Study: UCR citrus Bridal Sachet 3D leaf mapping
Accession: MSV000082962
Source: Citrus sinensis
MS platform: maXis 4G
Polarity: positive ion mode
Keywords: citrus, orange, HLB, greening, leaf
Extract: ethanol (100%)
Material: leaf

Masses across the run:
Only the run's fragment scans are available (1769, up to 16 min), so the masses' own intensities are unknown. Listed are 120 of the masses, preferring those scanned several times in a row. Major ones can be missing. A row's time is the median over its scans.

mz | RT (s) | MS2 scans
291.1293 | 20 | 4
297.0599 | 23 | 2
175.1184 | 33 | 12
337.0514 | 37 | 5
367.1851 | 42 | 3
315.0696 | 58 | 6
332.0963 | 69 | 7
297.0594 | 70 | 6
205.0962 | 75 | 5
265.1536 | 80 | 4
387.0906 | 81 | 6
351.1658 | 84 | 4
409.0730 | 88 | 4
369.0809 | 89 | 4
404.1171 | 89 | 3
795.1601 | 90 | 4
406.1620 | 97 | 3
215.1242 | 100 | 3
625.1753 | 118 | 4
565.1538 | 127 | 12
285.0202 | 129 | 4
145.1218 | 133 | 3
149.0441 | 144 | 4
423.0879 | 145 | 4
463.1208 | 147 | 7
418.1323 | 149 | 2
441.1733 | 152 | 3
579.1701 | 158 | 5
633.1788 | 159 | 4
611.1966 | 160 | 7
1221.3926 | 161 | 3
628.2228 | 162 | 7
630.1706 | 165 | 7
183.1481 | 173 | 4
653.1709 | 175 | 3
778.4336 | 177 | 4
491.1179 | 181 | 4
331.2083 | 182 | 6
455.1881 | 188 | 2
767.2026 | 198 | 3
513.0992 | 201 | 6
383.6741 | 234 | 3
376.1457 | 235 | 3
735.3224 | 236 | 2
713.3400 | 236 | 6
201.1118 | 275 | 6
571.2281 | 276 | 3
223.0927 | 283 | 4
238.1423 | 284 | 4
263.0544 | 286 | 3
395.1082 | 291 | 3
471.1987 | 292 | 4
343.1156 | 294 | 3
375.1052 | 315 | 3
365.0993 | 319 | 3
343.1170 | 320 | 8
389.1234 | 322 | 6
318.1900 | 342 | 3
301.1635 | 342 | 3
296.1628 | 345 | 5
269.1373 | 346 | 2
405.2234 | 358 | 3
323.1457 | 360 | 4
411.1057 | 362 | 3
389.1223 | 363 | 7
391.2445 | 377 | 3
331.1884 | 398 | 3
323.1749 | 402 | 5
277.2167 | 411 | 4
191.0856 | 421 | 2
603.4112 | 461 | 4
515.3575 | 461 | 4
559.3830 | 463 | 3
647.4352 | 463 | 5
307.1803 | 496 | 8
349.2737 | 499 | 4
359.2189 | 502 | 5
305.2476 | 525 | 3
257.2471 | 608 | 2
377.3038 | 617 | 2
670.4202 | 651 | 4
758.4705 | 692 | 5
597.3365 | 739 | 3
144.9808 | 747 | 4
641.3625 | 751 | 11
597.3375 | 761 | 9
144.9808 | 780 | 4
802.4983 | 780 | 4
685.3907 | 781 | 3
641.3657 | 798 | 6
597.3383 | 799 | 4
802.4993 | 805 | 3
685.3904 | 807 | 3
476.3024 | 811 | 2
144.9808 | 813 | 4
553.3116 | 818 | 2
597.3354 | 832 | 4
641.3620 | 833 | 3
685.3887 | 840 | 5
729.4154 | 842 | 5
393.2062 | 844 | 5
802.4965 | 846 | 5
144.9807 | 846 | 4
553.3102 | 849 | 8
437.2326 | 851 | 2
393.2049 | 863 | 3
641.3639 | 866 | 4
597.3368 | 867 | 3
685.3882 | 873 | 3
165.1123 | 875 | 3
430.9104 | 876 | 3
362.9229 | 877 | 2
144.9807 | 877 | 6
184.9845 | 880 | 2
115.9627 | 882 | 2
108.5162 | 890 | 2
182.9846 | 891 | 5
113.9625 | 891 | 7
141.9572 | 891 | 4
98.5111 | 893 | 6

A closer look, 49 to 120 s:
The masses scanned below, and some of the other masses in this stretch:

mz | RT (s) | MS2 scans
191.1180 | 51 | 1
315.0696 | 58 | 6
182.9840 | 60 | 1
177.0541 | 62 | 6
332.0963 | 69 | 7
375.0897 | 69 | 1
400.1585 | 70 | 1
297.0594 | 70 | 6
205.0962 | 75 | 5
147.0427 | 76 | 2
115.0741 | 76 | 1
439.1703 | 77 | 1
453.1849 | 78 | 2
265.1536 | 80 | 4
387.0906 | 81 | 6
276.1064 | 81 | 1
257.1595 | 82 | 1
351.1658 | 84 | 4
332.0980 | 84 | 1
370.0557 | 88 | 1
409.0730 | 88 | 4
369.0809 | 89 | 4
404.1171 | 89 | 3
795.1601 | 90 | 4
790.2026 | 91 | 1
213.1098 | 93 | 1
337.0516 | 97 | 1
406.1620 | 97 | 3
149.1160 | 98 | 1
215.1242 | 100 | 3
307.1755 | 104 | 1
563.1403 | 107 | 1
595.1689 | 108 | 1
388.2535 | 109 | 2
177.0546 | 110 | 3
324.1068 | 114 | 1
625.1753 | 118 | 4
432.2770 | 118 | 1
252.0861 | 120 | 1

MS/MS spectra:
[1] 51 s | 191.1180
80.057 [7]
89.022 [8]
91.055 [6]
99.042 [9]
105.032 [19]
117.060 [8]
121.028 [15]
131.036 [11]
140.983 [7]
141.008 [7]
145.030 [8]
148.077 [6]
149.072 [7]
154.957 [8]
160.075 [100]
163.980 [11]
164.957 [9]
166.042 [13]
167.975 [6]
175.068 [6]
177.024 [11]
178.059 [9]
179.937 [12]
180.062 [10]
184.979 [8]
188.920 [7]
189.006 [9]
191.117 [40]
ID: Tentative composition C11H15N2O+.
Peaks:
- 191.117 C11H15N2O+ (precursor)
- 160.075 C10H10NO+
- 105.032 C7H5O+
- 91.055 C7H7+
Chance of each structure for C11H14N2O [M+H]+:
- N-Methylserotonin, CNCCc1c[nH]c2ccc(O)cc12 (0.24)
- Norpsilocin, CNCCc1c[nH]c2cccc(O)c12 (0.16)
- CN1CCCC1=Nc1ccccc1O (in silico) (0.03)
- none of these (0.57)

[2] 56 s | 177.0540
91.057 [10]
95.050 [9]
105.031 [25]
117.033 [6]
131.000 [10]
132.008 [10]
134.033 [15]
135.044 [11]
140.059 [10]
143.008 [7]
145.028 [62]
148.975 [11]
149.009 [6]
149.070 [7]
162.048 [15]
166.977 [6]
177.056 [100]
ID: Ion C10H9O3+, likely [M+H]+ of C10H8O3; structure open.

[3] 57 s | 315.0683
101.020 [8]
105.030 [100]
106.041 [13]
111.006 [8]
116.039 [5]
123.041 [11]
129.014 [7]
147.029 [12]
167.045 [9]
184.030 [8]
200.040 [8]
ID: Tentative composition C13H15O9+. This ion alone may not settle the call. Much of the strong signal is not assigned to this ion.

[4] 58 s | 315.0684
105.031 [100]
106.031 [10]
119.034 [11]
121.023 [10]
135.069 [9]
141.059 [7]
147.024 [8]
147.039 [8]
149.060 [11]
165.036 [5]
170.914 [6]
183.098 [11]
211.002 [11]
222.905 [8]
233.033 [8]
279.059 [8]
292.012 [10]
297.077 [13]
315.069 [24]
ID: Tentative composition C13H15O9+. This ion alone may not settle the call. Much of the strong signal is not assigned to this ion.

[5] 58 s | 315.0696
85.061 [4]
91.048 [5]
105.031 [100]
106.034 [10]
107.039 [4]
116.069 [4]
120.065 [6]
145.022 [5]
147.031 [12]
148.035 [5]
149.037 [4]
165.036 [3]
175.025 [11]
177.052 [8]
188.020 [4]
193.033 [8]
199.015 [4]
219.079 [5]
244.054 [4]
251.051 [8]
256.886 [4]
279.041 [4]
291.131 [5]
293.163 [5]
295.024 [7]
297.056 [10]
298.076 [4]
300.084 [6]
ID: Ion formula C13H15O9+; adduct and structure open. This scan alone may not settle the call. Much of the strong signal is not assigned to this ion.

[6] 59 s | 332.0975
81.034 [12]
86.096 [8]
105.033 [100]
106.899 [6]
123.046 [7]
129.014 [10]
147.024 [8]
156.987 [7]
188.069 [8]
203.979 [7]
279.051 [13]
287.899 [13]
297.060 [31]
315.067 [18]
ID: Ion C13H18NO9+, likely [M+NH4]+ of C13H14O9; structure open. This scan alone may not settle the call.
Peaks:
- 297.060 C13H13O8+
- 279.051 C13H11O7+
- 188.069 C11H10NO2+
- 105.033 C7H5O+
- 81.034 C5H5O+
Chance of each structure for C13H14O9 [M+NH4]+:
- 2-benzoyloxy-3,4,5-trihydroxyhexanedioic acid, O=C(OC(C(=O)O)C(O)C(O)C(O)C(=O)O)c1ccccc1 (0.45)
- O=C(OC(C(O)C(=O)O)C(O)C(O)C(=O)O)c1ccccc1 (in silico) (0.04)
- none of these (0.51)

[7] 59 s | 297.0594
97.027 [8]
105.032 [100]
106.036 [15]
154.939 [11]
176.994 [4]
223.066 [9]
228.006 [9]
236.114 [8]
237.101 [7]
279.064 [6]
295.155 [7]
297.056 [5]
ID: Comes out with scan 6, and together they fit one molecule, C13H14O9, as [M+NH4]+ there and [M+H-H2O]+ here. So this ion is probably C13H13O8+.
Peaks:
- 105.032 C7H5O+
- 97.027 C5H5O2+
Chance of each structure for C13H12O8 [M+H]+:
- 2-(2-benzoyloxy-2-oxoethyl)-2-hydroxybutanedioic acid, O=C(O)CC(O)(CC(=O)OC(=O)c1ccccc1)C(=O)O (0.08)
- 2-benzoyloxypropane-1,2,3-tricarboxylic acid, O=C(O)CC(CC(=O)O)(OC(=O)c1ccccc1)C(=O)O (0.05)
- none of these (0.87)

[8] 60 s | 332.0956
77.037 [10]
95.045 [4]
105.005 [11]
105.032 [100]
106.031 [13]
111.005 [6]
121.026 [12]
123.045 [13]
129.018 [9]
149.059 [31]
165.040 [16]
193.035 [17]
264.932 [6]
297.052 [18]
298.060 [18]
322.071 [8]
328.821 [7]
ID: Ion C13H18NO9+, likely [M+NH4]+ of C13H14O9; structure open. This scan alone may not settle the call.
Peaks:
- 193.035 C6H9O7+
- 165.040 C5H9O6+
- 149.059 C9H9O2+
- 129.018 C5H5O4+
- 105.032 C7H5O+
- 77.037 C6H5+
Chance of each structure for C13H14O9 [M+NH4]+:
- 2-benzoyloxy-3,4,5-trihydroxyhexanedioic acid, O=C(OC(C(=O)O)C(O)C(O)C(O)C(=O)O)c1ccccc1 (0.45)
- O=C(OC(C(O)C(=O)O)C(O)C(O)C(=O)O)c1ccccc1 (in silico) (0.04)
- none of these (0.51)

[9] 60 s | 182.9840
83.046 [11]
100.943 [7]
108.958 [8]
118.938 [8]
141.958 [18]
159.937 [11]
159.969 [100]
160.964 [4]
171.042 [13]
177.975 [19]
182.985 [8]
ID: Reads as inorganic or metal-containing ion.

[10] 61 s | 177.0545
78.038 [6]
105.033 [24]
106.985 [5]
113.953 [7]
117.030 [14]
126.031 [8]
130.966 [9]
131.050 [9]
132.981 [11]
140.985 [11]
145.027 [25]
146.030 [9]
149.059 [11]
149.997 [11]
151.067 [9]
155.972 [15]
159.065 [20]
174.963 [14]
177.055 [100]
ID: Ion C10H9O3+, likely [M+H]+ of C10H8O3; structure open.

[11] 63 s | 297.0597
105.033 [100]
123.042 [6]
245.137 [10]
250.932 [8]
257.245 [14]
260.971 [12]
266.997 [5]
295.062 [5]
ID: Comes out with scan 6, and together they fit one molecule, C13H14O9, as [M+NH4]+ there and [M+H-H2O]+ here. The ion is then C13H13O8+.
Peaks:
- 105.033 C7H5O+
Chance of each structure for C13H12O8 [M+H]+:
- 2-(2-benzoyloxy-2-oxoethyl)-2-hydroxybutanedioic acid, O=C(O)CC(O)(CC(=O)OC(=O)c1ccccc1)C(=O)O (0.08)
- 2-benzoyloxypropane-1,2,3-tricarboxylic acid, O=C(O)CC(CC(=O)O)(OC(=O)c1ccccc1)C(=O)O (0.05)
- none of these (0.87)

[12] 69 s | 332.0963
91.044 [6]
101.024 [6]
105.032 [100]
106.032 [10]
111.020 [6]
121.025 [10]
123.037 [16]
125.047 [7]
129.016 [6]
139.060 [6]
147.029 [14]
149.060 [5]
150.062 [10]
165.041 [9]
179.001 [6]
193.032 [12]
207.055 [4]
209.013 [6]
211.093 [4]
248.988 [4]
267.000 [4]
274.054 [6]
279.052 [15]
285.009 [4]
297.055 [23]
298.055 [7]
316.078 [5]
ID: Ion C13H18NO9+, likely [M+NH4]+ of C13H14O9; structure open. This scan alone may not settle the call.
Peaks:
- 274.054 C10H12NO8+
- 193.032 C6H9O7+
- 149.060 C9H9O2+
- 147.029 C5H7O5+
- 139.060 C4H11O5+
- 129.016 C5H5O4+
- 105.032 C7H5O+
- 101.024 C4H5O3+
Chance of each structure for C13H14O9 [M+NH4]+:
- 2-benzoyloxy-3,4,5-trihydroxyhexanedioic acid, O=C(OC(C(=O)O)C(O)C(O)C(O)C(=O)O)c1ccccc1 (0.45)
- O=C(OC(C(O)C(=O)O)C(O)C(O)C(=O)O)c1ccccc1 (in silico) (0.04)
- none of these (0.51)

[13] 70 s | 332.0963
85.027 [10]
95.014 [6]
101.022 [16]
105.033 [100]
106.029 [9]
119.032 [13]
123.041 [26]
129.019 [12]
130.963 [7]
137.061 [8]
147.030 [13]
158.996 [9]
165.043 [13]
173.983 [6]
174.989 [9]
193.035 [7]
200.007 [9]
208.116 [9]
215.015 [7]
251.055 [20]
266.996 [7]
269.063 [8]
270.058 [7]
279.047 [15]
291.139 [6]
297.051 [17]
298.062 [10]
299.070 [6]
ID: Ion C13H18NO9+, likely [M+NH4]+ of C13H14O9; structure open. This scan alone may not settle the call.
Peaks:
- 279.047 C13H11O7+
- 270.058 C11H12NO7+
- 269.063 C12H13O7+
- 251.055 C12H11O6+
- 193.035 C6H9O7+
- 137.061 C8H9O2+
- 129.019 C5H5O4+
- 105.033 C7H5O+
- 101.022 C4H5O3+
- 95.014 C5H3O2+
- 85.027 C4H5O2+
Chance of each structure for C13H14O9 [M+NH4]+:
- 2-benzoyloxy-3,4,5-trihydroxyhexanedioic acid, O=C(OC(C(=O)O)C(O)C(O)C(O)C(=O)O)c1ccccc1 (0.45)
- O=C(OC(C(O)C(=O)O)C(O)C(O)C(=O)O)c1ccccc1 (in silico) (0.04)
- none of these (0.51)

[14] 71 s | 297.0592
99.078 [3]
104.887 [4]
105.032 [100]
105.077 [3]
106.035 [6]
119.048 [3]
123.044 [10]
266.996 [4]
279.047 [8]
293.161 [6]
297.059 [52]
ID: This mass peaks at the same time as that of scan 6, and the two masses fit one molecule, C13H14O9, as [M+NH4]+ there and [M+H-H2O]+ here. The ion is then C13H13O8+.
Peaks:
- 297.059 C13H13O8+ (precursor)
- 279.047 C13H11O7+
- 123.044 C7H7O2+
- 105.032 C7H5O+
Chance of each structure for C13H12O8 [M+H]+:
- 2-(2-benzoyloxy-2-oxoethyl)-2-hydroxybutanedioic acid, O=C(O)CC(O)(CC(=O)OC(=O)c1ccccc1)C(=O)O (0.08)
- 2-benzoyloxypropane-1,2,3-tricarboxylic acid, O=C(O)CC(CC(=O)O)(OC(=O)c1ccccc1)C(=O)O (0.05)
- none of these (0.87)

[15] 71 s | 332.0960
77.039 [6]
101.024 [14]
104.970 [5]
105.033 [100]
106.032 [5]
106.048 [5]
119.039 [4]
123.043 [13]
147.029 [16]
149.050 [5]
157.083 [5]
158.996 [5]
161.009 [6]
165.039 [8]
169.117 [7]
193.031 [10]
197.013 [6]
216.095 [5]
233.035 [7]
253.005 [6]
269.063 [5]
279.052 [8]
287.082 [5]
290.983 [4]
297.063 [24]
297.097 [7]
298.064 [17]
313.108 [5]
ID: Ion C13H18NO9+, likely [M+NH4]+ of C13H14O9; structure open. This scan alone may not settle the call.
Peaks:
- 269.063 C12H13O7+
- 165.039 C5H9O6+
- 161.009 C5H5O6+
- 147.029 C5H7O5+
- 123.043 C7H7O2+
- 105.033 C7H5O+
- 101.024 C4H5O3+
- 77.039 C6H5+
Chance of each structure for C13H14O9 [M+NH4]+:
- 2-benzoyloxy-3,4,5-trihydroxyhexanedioic acid, O=C(OC(C(=O)O)C(O)C(O)C(O)C(=O)O)c1ccccc1 (0.45)
- O=C(OC(C(O)C(=O)O)C(O)C(O)C(=O)O)c1ccccc1 (in silico) (0.04)
- none of these (0.51)

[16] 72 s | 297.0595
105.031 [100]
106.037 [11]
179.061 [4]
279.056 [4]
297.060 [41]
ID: This mass peaks at the same time as that of scan 6, and together they fit one molecule, C13H14O9, as [M+NH4]+ there and [M+H-H2O]+ here. So this ion is probably C13H13O8+.

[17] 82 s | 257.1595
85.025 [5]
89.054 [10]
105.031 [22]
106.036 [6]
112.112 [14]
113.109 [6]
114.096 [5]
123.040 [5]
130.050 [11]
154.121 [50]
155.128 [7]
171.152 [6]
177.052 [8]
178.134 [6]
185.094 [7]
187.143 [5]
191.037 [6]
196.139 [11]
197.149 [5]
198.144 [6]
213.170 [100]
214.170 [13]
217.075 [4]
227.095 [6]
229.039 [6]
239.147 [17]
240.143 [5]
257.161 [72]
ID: Ion C11H21N4O3+, likely [M+H]+ of C11H20N4O3; structure open. This scan alone may not settle the call.
Peaks:
- 257.161 C11H21N4O3+ (precursor)
- 213.170 C10H21N4O+
- 187.143 C9H19N2O2+
- 178.134 C10H16N3+
- 155.128 C7H15N4+
- 130.050 C5H8NO3+
- 112.112 C7H14N+

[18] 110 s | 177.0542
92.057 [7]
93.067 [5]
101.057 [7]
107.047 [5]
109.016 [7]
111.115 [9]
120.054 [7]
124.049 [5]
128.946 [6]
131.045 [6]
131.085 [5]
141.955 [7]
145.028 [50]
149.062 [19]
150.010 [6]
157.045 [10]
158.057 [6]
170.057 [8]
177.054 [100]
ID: Ion C10H9O3+, likely [M+H]+ of C10H8O3; structure open.

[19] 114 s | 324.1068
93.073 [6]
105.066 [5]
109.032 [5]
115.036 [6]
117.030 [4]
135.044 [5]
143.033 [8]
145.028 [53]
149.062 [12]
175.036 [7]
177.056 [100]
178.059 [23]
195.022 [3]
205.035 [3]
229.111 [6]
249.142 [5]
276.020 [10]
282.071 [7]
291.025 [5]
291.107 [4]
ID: Ion C15H18NO7+, likely [M+H]+ of C15H17NO7; structure open. This scan alone may not settle the call.
Peaks:
- 145.028 C9H5O2+
- 143.033 C6H7O4+
- 135.044 C8H7O2+
Chance of each structure for C15H17NO7 [M+H]+:
- COc1cc(C=CC(=O)NC(CCC(=O)O)C(=O)O)ccc1O (0.42)
- none of these (0.58)

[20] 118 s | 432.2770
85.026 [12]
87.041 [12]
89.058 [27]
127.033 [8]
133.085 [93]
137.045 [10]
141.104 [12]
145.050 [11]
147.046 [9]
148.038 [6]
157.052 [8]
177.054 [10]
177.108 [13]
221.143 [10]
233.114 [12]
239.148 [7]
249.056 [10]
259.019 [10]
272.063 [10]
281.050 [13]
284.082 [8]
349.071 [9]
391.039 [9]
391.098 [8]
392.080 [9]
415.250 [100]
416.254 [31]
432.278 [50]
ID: Likely Nonaethylene glycol, OCCOCCOCCOCCOCCOCCOCCOCCOCCO (C18H38O10, [M+NH4]+). This scan alone may not settle the call.
Peaks:
- 432.278 C18H42NO10+ (precursor)
- 415.250 C18H39O10+
- 239.148 C10H23O6+ (*OCCOCCOCCOCCOCCO)
- 177.054 C10H9O3+
- 145.050 C6H9O4+
- 137.045 C4H9O5+
- 133.085 C6H13O3+ (*CCOCCOCCO)
Chance of each structure for C18H38O10 [M+NH4]+:
- Nonaethylene glycol, OCCOCCOCCOCCOCCOCCOCCOCCOCCO (0.81)
- none of these (0.19)

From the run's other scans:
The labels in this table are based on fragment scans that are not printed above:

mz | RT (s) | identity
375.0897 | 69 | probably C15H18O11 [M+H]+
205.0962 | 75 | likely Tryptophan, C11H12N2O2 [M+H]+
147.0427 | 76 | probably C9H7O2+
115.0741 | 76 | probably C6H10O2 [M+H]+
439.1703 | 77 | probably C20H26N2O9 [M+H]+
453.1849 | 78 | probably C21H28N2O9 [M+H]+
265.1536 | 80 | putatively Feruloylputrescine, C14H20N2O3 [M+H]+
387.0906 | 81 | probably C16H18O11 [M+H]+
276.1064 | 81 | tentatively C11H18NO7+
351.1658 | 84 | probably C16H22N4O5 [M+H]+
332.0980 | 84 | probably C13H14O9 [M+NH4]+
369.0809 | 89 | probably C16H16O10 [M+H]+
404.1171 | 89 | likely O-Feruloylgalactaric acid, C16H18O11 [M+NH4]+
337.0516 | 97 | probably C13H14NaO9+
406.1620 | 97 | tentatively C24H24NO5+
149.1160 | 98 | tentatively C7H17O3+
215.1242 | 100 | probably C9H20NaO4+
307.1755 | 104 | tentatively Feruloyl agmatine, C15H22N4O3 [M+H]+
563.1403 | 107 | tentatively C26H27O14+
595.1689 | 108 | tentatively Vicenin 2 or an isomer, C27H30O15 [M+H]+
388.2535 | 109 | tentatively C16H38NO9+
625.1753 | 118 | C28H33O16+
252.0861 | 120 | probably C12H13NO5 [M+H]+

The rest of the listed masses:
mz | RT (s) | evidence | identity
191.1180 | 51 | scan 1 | tentatively C11H15N2O+
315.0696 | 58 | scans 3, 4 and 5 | tentatively C13H15O9+ (the spectrum may be mixed)
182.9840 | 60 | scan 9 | probably an inorganic or metal-containing ion
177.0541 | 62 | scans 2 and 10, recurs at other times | probably C10H8O3 [M+H]+ (perhaps background, or a peak's tail)
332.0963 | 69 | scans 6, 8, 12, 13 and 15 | probably C13H14O9 [M+NH4]+
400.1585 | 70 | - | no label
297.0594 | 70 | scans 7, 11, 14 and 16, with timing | probably [M+H-H2O]+ of the molecule that gives 332.0963 (C13H14O9)
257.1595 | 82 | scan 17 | probably C11H20N4O3 [M+H]+
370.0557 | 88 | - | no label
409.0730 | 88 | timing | probably [M+Na]+ of the molecule that gives 404.1171 (likely O-Feruloylgalactaric acid)
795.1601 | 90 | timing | probably [2M+Na]+ of the molecule that gives 404.1171 (likely O-Feruloylgalactaric acid)
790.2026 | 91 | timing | probably [2M+NH4]+ of the molecule that gives 404.1171 (likely O-Feruloylgalactaric acid)
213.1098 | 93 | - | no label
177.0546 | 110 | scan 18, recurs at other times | probably C10H8O3 [M+H]+ (perhaps background, or a peak's tail)
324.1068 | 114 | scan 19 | probably C15H17NO7 [M+H]+
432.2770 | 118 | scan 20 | likely Nonaethylene glycol, C18H38O10 [M+NH4]+, usually a lab contaminant

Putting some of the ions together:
- At 69 s, 2 masses probably come from one molecule, C13H14O9: 332.0963 [M+NH4]+ and 297.0594 [M+H-H2O]+.
- At 89 s, 4 masses probably come from one molecule, likely O-Feruloylgalactaric acid (C16H18O11): 404.1171 [M+NH4]+, 409.0730 [M+Na]+, 795.1601 [2M+Na]+ and 790.2026 [2M+NH4]+.